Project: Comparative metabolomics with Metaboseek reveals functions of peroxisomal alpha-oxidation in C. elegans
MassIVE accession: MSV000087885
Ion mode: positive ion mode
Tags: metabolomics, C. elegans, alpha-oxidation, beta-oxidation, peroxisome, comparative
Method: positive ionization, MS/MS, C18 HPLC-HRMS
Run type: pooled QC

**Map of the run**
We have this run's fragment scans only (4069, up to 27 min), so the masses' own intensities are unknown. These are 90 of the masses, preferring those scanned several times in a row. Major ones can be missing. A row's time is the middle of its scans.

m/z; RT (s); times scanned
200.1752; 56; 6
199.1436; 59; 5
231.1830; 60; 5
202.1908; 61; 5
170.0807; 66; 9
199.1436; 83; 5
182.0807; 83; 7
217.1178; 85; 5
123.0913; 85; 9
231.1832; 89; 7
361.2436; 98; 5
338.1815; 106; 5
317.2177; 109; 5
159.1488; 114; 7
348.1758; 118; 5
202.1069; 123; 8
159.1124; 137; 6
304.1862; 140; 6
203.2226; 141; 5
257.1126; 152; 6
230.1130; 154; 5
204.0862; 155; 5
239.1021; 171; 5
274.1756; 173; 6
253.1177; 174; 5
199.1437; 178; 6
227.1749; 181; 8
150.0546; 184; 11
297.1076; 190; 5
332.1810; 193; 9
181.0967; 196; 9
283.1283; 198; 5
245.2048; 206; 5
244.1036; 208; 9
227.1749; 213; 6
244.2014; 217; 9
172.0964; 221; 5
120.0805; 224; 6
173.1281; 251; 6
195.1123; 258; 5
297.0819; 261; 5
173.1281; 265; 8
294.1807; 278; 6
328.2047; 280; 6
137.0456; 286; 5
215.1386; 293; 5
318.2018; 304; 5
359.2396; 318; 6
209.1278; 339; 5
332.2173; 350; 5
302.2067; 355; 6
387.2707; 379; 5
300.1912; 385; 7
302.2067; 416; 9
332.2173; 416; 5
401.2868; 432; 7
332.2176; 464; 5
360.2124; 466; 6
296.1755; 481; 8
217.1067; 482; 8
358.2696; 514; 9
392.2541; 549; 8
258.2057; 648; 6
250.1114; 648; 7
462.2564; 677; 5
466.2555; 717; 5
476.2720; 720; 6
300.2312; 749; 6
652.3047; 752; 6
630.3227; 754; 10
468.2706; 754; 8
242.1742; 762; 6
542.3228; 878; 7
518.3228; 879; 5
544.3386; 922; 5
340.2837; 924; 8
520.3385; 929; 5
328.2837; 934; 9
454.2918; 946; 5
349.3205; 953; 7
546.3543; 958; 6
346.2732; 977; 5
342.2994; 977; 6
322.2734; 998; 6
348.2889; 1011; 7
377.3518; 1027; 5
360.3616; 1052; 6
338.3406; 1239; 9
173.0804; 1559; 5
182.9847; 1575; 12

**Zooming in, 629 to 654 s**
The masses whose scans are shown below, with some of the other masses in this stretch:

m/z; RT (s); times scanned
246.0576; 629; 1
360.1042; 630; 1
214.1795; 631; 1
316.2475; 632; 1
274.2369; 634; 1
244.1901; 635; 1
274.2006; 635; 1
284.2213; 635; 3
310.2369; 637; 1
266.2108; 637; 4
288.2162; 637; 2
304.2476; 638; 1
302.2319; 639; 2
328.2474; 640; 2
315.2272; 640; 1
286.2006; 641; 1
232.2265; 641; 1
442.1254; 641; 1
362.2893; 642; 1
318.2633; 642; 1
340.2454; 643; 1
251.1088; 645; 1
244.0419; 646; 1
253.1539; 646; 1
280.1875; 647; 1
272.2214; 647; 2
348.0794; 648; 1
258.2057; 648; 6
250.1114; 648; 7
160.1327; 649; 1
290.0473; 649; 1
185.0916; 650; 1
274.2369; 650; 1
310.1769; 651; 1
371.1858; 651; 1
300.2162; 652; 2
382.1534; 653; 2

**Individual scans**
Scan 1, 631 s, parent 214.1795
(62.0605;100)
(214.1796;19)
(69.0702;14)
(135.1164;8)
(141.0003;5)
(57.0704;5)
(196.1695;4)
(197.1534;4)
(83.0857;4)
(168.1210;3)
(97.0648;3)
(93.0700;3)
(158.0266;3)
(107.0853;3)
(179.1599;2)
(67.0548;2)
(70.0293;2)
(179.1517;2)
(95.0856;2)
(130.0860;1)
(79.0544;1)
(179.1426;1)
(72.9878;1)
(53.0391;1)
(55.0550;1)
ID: Composition C12H24NO2+; not identified further. (p = 1.00). Likely class: Organonitrogen compounds.
Peak formulas, by exact mass:
  m/z 57.0704 C4H9+ (C8H15NO2 lost)
  m/z 62.0605 C2H8NO+ (C10H16O lost)
  m/z 69.0702 C5H9+ (C7H15NO2 lost)
  m/z 135.1164 C10H15+
  m/z 196.1695 C12H22NO+ (H2O lost)
  m/z 197.1534 C12H21O2+ (NH3 lost)
  m/z 214.1796 precursor

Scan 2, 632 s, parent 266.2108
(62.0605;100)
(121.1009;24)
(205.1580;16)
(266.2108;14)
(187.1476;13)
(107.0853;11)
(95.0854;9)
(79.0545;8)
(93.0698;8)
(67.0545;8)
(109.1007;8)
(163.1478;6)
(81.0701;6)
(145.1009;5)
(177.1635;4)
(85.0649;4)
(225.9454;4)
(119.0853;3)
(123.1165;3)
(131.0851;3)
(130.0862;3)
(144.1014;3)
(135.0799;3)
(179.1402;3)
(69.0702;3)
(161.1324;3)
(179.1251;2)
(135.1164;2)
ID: Lipid: NAE 14:3 (C16H27NO2, [M+H]+).
Peak formulas, by exact mass:
  m/z 62.0605 C2H8NO+
  m/z 67.0545 C5H7+ (C11H21NO2 lost)
  m/z 79.0545 C6H7+ (C10H21NO2 lost)
  m/z 81.0701 C6H9+ (C10H19NO2 lost)
  m/z 93.0698 C7H9+ (C9H19NO2 lost)
  m/z 95.0854 C7H11+ (C9H17NO2 lost)
  m/z 107.0853 C8H11+ (C8H17NO2 lost)
  m/z 109.1007 C8H13+ (C8H15NO2 lost)
  m/z 121.1009 C9H13+ (C7H15NO2 lost)
  m/z 145.1009 C11H13+
  m/z 163.1478 C12H19+ (C4H9NO2 lost)
  m/z 187.1476 C14H19+
  m/z 205.1580 C14H21O+ (C2H7NO lost)
  m/z 266.2108 precursor

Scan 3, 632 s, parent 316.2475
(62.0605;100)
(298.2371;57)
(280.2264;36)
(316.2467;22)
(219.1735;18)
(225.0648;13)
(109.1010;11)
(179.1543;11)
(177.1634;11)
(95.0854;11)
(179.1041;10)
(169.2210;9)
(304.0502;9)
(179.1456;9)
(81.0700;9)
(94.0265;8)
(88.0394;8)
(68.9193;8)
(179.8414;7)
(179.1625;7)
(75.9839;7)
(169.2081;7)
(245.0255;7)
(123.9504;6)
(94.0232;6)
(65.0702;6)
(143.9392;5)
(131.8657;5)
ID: Composition C17H34NO4+; not identified further. (p = 0.97).
Peak formulas, by exact mass:
  m/z 62.0605 C2H8NO+
  m/z 81.0700 C6H9+
  m/z 88.0394 C3H6NO2+
  m/z 95.0854 C7H11+
  m/z 109.1010 C8H13+
  m/z 219.1735 C15H23O+
  m/z 280.2264 C17H30NO2+ (2 H2O lost)
  m/z 298.2371 C17H32NO3+ (H2O lost)
  m/z 316.2467 precursor

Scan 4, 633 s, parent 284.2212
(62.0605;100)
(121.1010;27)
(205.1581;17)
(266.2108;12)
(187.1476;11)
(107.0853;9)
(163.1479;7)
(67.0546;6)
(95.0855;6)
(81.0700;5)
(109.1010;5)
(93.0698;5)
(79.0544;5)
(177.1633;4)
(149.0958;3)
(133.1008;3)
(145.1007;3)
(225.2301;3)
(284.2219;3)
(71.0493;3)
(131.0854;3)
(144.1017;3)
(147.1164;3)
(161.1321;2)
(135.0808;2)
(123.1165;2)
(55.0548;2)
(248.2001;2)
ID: Ion C16H30NO3+, likely [M+H]+ of C16H29NO3; structure open. (p = 0.83).
Peak formulas, by exact mass:
  m/z 62.0605 C2H8NO+
  m/z 67.0546 C5H7+
  m/z 79.0544 C6H7+
  m/z 81.0700 C6H9+
  m/z 93.0698 C7H9+ (C9H21NO3 lost)
  m/z 95.0855 C7H11+ (C9H19NO3 lost)
  m/z 107.0853 C8H11+ (C8H19NO3 lost)
  m/z 109.1010 C8H13+ (C8H17NO3 lost)
  m/z 121.1010 C9H13+ (C7H17NO3 lost)
  m/z 163.1479 C12H19+ (C4H11NO3 lost)
  m/z 187.1476 C14H19+
  m/z 205.1581 C14H21O+
  m/z 266.2108 C16H28NO2+ (H2O lost)
  m/z 284.2219 precursor

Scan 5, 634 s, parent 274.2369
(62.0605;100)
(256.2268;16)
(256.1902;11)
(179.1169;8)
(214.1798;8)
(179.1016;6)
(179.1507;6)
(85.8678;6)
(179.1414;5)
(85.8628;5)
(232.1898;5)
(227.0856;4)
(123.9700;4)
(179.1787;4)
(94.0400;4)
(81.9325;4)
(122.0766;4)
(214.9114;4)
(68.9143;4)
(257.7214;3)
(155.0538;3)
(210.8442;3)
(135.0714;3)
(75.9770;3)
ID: Ion C15H32NO3+, likely [M+H]+ of C15H31NO3; structure open. (p = 0.83).
Peak formulas, by exact mass:
  m/z 62.0605 C2H8NO+
  m/z 179.1787 C13H23+
  m/z 214.1798 C12H24NO2+ (C3H8O lost)
  m/z 232.1898 C12H26NO3+ (C3H6 lost)
  m/z 256.2268 C15H30NO2+ (H2O lost)

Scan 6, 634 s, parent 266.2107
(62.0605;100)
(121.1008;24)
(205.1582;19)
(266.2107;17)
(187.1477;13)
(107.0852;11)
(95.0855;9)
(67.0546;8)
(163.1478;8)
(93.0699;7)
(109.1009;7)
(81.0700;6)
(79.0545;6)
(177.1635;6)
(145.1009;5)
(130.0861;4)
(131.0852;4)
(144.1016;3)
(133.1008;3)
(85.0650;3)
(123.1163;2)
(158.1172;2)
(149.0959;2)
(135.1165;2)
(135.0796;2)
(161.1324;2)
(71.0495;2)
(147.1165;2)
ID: Elutes with scan 4, and together they fit one molecule, C16H29NO3, as [M+H]+ there and [M+H-H2O]+ here. Going by this scan only: N-acylethanolamine; NAE 14:3; C16H27NO2; [M+H]+. Double-bond position and branching are not determined.
Peak formulas, by exact mass:
  m/z 62.0605 C2H8NO+
  m/z 67.0546 C5H7+ (C11H21NO2 lost)
  m/z 79.0545 C6H7+ (C10H21NO2 lost)
  m/z 81.0700 C6H9+ (C10H19NO2 lost)
  m/z 93.0699 C7H9+ (C9H19NO2 lost)
  m/z 95.0855 C7H11+ (C9H17NO2 lost)
  m/z 107.0852 C8H11+ (C8H17NO2 lost)
  m/z 109.1009 C8H13+ (C8H15NO2 lost)
  m/z 121.1008 C9H13+ (C7H15NO2 lost)
  m/z 130.0861 C6H12NO2+ (C10H16 lost)
  m/z 145.1009 C11H13+
  m/z 163.1478 C12H19+ (C4H9NO2 lost)
  m/z 177.1635 C13H21+ (C3H7NO2 lost)
  m/z 187.1477 C14H19+
  m/z 205.1582 C14H21O+ (C2H7NO lost)
  m/z 266.2107 precursor

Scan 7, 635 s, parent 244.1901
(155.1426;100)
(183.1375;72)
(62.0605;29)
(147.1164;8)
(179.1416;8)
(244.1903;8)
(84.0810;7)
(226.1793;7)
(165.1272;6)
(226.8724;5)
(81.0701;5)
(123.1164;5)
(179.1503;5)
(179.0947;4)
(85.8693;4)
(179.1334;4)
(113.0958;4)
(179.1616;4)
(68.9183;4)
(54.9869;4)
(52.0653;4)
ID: Ion C13H26NO3+, likely [M+H]+ of C13H25NO3; structure open. (p = 0.80).
Peak formulas, by exact mass:
  m/z 62.0605 C2H8NO+ (C11H18O2 lost)
  m/z 81.0701 C6H9+ (C7H17NO3 lost)
  m/z 84.0810 C5H10N+ (C8H16O3 lost)
  m/z 123.1164 C9H15+ (C4H11NO3 lost)
  m/z 147.1164 C11H15+
  m/z 155.1426 C10H19O+ (C3H7NO2 lost)
  m/z 165.1272 C11H17O+
  m/z 183.1375 C11H19O2+ (C2H7NO lost)
  m/z 226.1793 C13H24NO2+ (H2O lost)
  m/z 244.1903 precursor

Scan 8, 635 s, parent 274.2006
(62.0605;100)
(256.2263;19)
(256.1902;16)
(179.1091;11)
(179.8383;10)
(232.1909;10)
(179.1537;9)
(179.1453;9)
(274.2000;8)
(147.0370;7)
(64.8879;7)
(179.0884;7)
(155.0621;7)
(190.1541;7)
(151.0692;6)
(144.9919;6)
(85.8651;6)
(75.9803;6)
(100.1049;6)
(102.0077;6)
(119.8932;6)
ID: Ion C14H28NO4+, likely [M+H]+ of C14H27NO4; structure open. (p = 0.81).
Peak formulas, by exact mass:
  m/z 62.0605 C2H8NO+
  m/z 232.1909 C12H26NO3+ (C2H2O lost)
  m/z 256.1902 C14H26NO3+ (H2O lost)
  m/z 274.2000 precursor
Structure candidates for C14H27NO4 [M+H]+, most likely first:
  O=C(O)CCCCCCCCCCC(=O)NCCO, p=0.44
  not listed, p=0.56

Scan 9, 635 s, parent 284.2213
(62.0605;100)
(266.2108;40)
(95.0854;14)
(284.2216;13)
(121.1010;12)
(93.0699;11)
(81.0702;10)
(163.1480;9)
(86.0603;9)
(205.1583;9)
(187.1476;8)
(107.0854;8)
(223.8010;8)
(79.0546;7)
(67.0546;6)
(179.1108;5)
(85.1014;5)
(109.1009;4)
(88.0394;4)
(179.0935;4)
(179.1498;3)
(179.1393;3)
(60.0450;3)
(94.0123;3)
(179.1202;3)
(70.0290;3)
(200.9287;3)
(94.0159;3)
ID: Ion C16H30NO3+, likely [M+H]+ of C16H29NO3; structure open. (p = 0.83).
Peak formulas, by exact mass:
  m/z 62.0605 C2H8NO+
  m/z 67.0546 C5H7+
  m/z 79.0546 C6H7+
  m/z 81.0702 C6H9+
  m/z 85.1014 C6H13+ (C10H17NO3 lost)
  m/z 86.0603 C4H8NO+ (C12H22O2 lost)
  m/z 93.0699 C7H9+ (C9H21NO3 lost)
  m/z 95.0854 C7H11+ (C9H19NO3 lost)
  m/z 107.0854 C8H11+ (C8H19NO3 lost)
  m/z 121.1010 C9H13+ (C7H17NO3 lost)
  m/z 163.1480 C12H19+ (C4H11NO3 lost)
  m/z 187.1476 C14H19+
  m/z 205.1583 C14H21O+
  m/z 266.2108 C16H28NO2+ (H2O lost)
  m/z 284.2216 precursor

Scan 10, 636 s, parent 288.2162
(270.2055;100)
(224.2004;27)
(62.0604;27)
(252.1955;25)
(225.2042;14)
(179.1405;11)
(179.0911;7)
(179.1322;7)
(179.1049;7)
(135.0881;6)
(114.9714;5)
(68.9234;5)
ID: Composition C15H30NO4+; not identified further. (p = 1.00).
Peak formulas, by exact mass:
  m/z 62.0604 C2H8NO+
  m/z 224.2004 C14H26NO+ (CH2O2 + H2O lost)
  m/z 252.1955 C15H26NO2+ (2 H2O lost)
  m/z 270.2055 C15H28NO3+ (H2O lost)

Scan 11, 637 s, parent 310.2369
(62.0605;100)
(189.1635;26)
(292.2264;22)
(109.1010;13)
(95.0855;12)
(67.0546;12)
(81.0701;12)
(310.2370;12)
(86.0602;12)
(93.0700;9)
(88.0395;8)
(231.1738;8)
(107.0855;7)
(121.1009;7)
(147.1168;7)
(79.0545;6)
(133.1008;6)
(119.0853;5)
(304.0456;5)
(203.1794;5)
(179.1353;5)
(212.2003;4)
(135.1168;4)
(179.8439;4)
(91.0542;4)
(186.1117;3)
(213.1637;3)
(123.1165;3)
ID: Composition C18H32NO3+; not identified further. (p = 0.99).
Peak formulas, by exact mass:
  m/z 62.0605 C2H8NO+
  m/z 67.0546 C5H7+
  m/z 79.0545 C6H7+
  m/z 81.0701 C6H9+
  m/z 86.0602 C4H8NO+
  m/z 88.0395 C3H6NO2+
  m/z 93.0700 C7H9+
  m/z 95.0855 C7H11+
  m/z 107.0855 C8H11+
  m/z 109.1010 C8H13+
  m/z 119.0853 C9H11+ (C9H21NO3 lost)
  m/z 121.1009 C9H13+ (C9H19NO3 lost)
  m/z 133.1008 C10H13+ (C8H19NO3 lost)
  m/z 147.1168 C11H15+ (C7H17NO3 lost)
  m/z 189.1635 C14H21+ (C4H11NO3 lost)
  m/z 203.1794 C15H23+ (C3H9NO3 lost)
  m/z 212.2003 C13H26NO+ (C5H6O2 lost)
  m/z 231.1738 C16H23O+
  m/z 292.2264 C18H30NO2+ (H2O lost)
  m/z 310.2370 precursor

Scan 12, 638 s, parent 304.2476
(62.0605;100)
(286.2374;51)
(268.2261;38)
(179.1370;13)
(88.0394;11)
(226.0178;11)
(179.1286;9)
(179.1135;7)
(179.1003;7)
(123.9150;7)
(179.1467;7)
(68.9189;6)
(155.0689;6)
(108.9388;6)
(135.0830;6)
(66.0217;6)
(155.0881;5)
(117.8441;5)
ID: Neutral losses: H2O to 286.2374, 2 H2O to 268.2261. By mass alone: 88.0394 C3H6NO2+. No confident formula. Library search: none.

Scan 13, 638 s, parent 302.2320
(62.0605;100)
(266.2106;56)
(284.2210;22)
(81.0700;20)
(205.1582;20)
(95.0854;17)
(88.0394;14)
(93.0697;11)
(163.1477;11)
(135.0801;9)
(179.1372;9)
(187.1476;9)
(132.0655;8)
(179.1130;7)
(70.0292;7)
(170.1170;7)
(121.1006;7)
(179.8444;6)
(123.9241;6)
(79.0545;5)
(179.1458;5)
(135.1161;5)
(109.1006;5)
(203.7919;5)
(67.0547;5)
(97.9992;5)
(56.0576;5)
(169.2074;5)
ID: Ion C16H32NO4+, likely [M+H]+ of C16H31NO4; structure open. (p = 0.93).
Peak formulas, by exact mass:
  m/z 62.0605 C2H8NO+
  m/z 67.0547 C5H7+
  m/z 70.0292 C3H4NO+
  m/z 79.0545 C6H7+
  m/z 81.0700 C6H9+
  m/z 88.0394 C3H6NO2+
  m/z 93.0697 C7H9+
  m/z 95.0854 C7H11+
  m/z 109.1006 C8H13+ (C8H19NO4 lost)
  m/z 121.1006 C9H13+
  m/z 132.0655 C5H10NO3+ (C11H22O lost)
  m/z 135.0801 C9H11O+
  m/z 135.1161 C10H15+
  m/z 163.1477 C12H19+
  m/z 170.1170 C9H16NO2+ (C7H16O2 lost)
  m/z 187.1476 C14H19+
  m/z 205.1582 C14H21O+
  m/z 266.2106 C16H28NO2+ (2 H2O lost)
  m/z 284.2210 C16H30NO3+ (H2O lost)

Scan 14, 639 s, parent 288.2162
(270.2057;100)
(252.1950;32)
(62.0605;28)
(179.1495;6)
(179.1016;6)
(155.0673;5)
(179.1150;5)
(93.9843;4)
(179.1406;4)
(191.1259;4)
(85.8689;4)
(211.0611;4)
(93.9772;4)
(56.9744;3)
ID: Composition C15H30NO4+; not identified further. (p = 1.00).
Peak formulas, by exact mass:
  m/z 62.0605 C2H8NO+
  m/z 252.1950 C15H26NO2+ (2 H2O lost)
  m/z 270.2057 C15H28NO3+ (H2O lost)

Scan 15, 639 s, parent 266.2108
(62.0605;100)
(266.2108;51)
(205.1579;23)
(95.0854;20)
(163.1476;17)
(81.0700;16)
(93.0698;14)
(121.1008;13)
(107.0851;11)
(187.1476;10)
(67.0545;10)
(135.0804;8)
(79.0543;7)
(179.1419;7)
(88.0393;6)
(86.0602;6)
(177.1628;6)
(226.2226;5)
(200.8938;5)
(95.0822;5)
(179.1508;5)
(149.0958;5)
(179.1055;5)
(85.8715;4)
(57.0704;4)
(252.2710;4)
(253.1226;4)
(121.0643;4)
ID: Elutes with scan 4, and together they fit one molecule, C16H29NO3, as [M+H]+ there and [M+H-H2O]+ here. Going by this scan only: N-acylethanolamine; NAE 14:3; C16H27NO2; [M+H]+.
Peak formulas, by exact mass:
  m/z 57.0704 C4H9+
  m/z 62.0605 C2H8NO+
  m/z 67.0545 C5H7+ (C11H21NO2 lost)
  m/z 79.0543 C6H7+ (C10H21NO2 lost)
  m/z 81.0700 C6H9+ (C10H19NO2 lost)
  m/z 86.0602 C4H8NO+ (C12H20O lost)
  m/z 88.0393 C3H6NO2+ (C13H22 lost)
  m/z 93.0698 C7H9+ (C9H19NO2 lost)
  m/z 95.0854 C7H11+ (C9H17NO2 lost)
  m/z 107.0851 C8H11+ (C8H17NO2 lost)
  m/z 121.1008 C9H13+ (C7H15NO2 lost)
  m/z 135.0804 C9H11O+ (C7H17NO lost)
  m/z 149.0958 C10H13O+ (C6H15NO lost)
  m/z 163.1476 C12H19+ (C4H9NO2 lost)
  m/z 177.1628 C13H21+ (C3H7NO2 lost)
  m/z 179.1055 C11H15O2+ (C5H13N lost)
  m/z 179.1419 C12H19O+ (C4H9NO lost)
  m/z 187.1476 C14H19+
  m/z 205.1579 C14H21O+ (C2H7NO lost)
  m/z 266.2108 precursor

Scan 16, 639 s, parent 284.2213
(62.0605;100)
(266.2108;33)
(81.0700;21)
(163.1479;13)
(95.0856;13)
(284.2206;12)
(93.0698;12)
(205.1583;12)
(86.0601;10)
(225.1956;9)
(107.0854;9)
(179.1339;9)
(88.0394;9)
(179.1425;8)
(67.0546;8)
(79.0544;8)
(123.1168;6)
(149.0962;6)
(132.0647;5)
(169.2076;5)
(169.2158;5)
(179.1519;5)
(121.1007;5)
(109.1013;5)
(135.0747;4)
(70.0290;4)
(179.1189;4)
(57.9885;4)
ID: Appears at about the same time as scan 13, and together they fit one molecule, C16H31NO4, as [M+H]+ there and [M+H-H2O]+ here. That would make the ion C16H30NO3+.
Peak formulas, by exact mass:
  m/z 62.0605 C2H8NO+
  m/z 67.0546 C5H7+
  m/z 70.0290 C3H4NO+
  m/z 79.0544 C6H7+
  m/z 81.0700 C6H9+
  m/z 86.0601 C4H8NO+ (C12H22O2 lost)
  m/z 88.0394 C3H6NO2+ (C13H24O lost)
  m/z 93.0698 C7H9+ (C9H21NO3 lost)
  m/z 95.0856 C7H11+ (C9H19NO3 lost)
  m/z 107.0854 C8H11+ (C8H19NO3 lost)
  m/z 109.1013 C8H13+ (C8H17NO3 lost)
  m/z 121.1007 C9H13+ (C7H17NO3 lost)
  m/z 123.1168 C9H15+ (C7H15NO3 lost)
  m/z 132.0647 C5H10NO3+ (C11H20 lost)
  m/z 149.0962 C10H13O+
  m/z 163.1479 C12H19+ (C4H11NO3 lost)
  m/z 179.1425 C12H19O+ (C4H11NO2 lost)
  m/z 205.1583 C14H21O+
  m/z 266.2108 C16H28NO2+ (H2O lost)
  m/z 284.2206 precursor

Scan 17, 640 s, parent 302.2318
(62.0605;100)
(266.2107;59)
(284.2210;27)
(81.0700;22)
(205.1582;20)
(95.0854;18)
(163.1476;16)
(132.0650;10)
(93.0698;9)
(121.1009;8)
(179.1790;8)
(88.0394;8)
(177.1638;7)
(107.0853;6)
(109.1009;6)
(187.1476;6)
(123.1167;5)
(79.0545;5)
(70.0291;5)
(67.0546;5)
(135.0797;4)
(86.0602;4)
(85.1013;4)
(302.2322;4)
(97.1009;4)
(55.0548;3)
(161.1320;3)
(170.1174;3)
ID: Ion C16H32NO4+, likely [M+H]+ of C16H31NO4; structure open. (p = 0.94).
Peak formulas, by exact mass:
  m/z 62.0605 C2H8NO+
  m/z 67.0546 C5H7+
  m/z 70.0291 C3H4NO+
  m/z 79.0545 C6H7+
  m/z 81.0700 C6H9+
  m/z 88.0394 C3H6NO2+
  m/z 93.0698 C7H9+
  m/z 95.0854 C7H11+
  m/z 107.0853 C8H11+
  m/z 109.1009 C8H13+ (C8H19NO4 lost)
  m/z 121.1009 C9H13+
  m/z 123.1167 C9H15+ (C7H17NO4 lost)
  m/z 132.0650 C5H10NO3+ (C11H22O lost)
  m/z 135.0797 C9H11O+
  m/z 163.1476 C12H19+
  m/z 177.1638 C13H21+
  m/z 179.1790 C13H23+ (C3H9NO4 lost)
  m/z 187.1476 C14H19+
  m/z 205.1582 C14H21O+
  m/z 266.2107 C16H28NO2+ (2 H2O lost)
  m/z 284.2210 C16H30NO3+ (H2O lost)
  m/z 302.2322 precursor

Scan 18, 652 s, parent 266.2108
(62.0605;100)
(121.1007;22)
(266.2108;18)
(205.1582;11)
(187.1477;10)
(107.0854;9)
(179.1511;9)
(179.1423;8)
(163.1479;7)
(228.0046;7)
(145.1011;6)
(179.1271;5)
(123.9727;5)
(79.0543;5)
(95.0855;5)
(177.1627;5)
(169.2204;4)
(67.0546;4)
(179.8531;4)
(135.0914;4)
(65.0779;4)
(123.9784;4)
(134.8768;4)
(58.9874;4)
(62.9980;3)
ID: This mass peaks at the same time as that of scan 4, and the two masses fit one molecule, C16H29NO3, as [M+H]+ there and [M+H-H2O]+ here. From this scan alone: Fragments are those of a N-acylethanolamine. Mass fits NAE 14:3, C16H27NO2, as [M+H]+. Double-bond position and branching are not determined.
Peak formulas, by exact mass:
  m/z 62.0605 C2H8NO+
  m/z 67.0546 C5H7+ (C11H21NO2 lost)
  m/z 79.0543 C6H7+ (C10H21NO2 lost)
  m/z 95.0855 C7H11+ (C9H17NO2 lost)
  m/z 107.0854 C8H11+ (C8H17NO2 lost)
  m/z 121.1007 C9H13+ (C7H15NO2 lost)
  m/z 145.1011 C11H13+
  m/z 163.1479 C12H19+ (C4H9NO2 lost)
  m/z 177.1627 C13H21+ (C3H7NO2 lost)
  m/z 179.1423 C12H19O+ (C4H9NO lost)
  m/z 187.1477 C14H19+
  m/z 205.1582 C14H21O+ (C2H7NO lost)
  m/z 266.2108 precursor

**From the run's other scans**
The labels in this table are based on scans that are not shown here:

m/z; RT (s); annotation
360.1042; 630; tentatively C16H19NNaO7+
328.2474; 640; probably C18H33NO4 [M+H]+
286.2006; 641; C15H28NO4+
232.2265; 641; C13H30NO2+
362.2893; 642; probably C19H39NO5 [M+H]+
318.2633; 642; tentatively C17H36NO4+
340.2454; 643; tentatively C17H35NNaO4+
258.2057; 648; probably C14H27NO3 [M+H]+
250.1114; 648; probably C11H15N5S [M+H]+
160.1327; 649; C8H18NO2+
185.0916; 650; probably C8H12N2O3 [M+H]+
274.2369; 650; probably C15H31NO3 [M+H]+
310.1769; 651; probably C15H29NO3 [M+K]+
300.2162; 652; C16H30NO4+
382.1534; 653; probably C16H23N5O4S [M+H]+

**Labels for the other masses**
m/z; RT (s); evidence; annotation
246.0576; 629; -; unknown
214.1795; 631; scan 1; C12H24NO2+
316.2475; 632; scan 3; C17H34NO4+
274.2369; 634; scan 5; probably C15H31NO3 [M+H]+
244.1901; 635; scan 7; probably C13H25NO3 [M+H]+
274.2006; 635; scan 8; probably C14H27NO4 [M+H]+
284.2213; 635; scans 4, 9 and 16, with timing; probably [M+H-H2O]+ of the molecule that gives 302.2319 (C16H31NO4)
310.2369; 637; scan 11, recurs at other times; C18H32NO3+ (perhaps background, or a peak's tail)
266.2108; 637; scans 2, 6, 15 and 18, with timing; NAE 14:3, C16H27NO2 [M+H]+, though it may just be [M+H-2H2O]+ of the molecule that gives 302.2319 (C16H31NO4)
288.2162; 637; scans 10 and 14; C15H30NO4+
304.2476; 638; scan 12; unknown
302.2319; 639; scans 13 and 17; probably C16H31NO4 [M+H]+
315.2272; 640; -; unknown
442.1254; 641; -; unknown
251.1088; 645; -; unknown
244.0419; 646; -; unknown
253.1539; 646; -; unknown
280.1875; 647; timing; probably [M+Na]+ of the molecule that gives 258.2057 (C14H27NO3)
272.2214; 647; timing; probably [M+H]+ of the molecule that gives 310.1769 (C15H29NO3)
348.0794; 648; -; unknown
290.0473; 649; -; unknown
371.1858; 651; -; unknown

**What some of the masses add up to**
- At 639 s, 2 masses probably come from one molecule, C16H31NO4: 302.2319 [M+H]+ and 284.2213 [M+H-H2O]+.
- At 648 s, 2 masses probably come from one molecule, C14H27NO3: 258.2057 [M+H]+ and 280.1875 [M+Na]+.
- At 651 s, 2 masses probably come from one molecule, C15H29NO3: 310.1769 [M+K]+ and 272.2214 [M+H]+.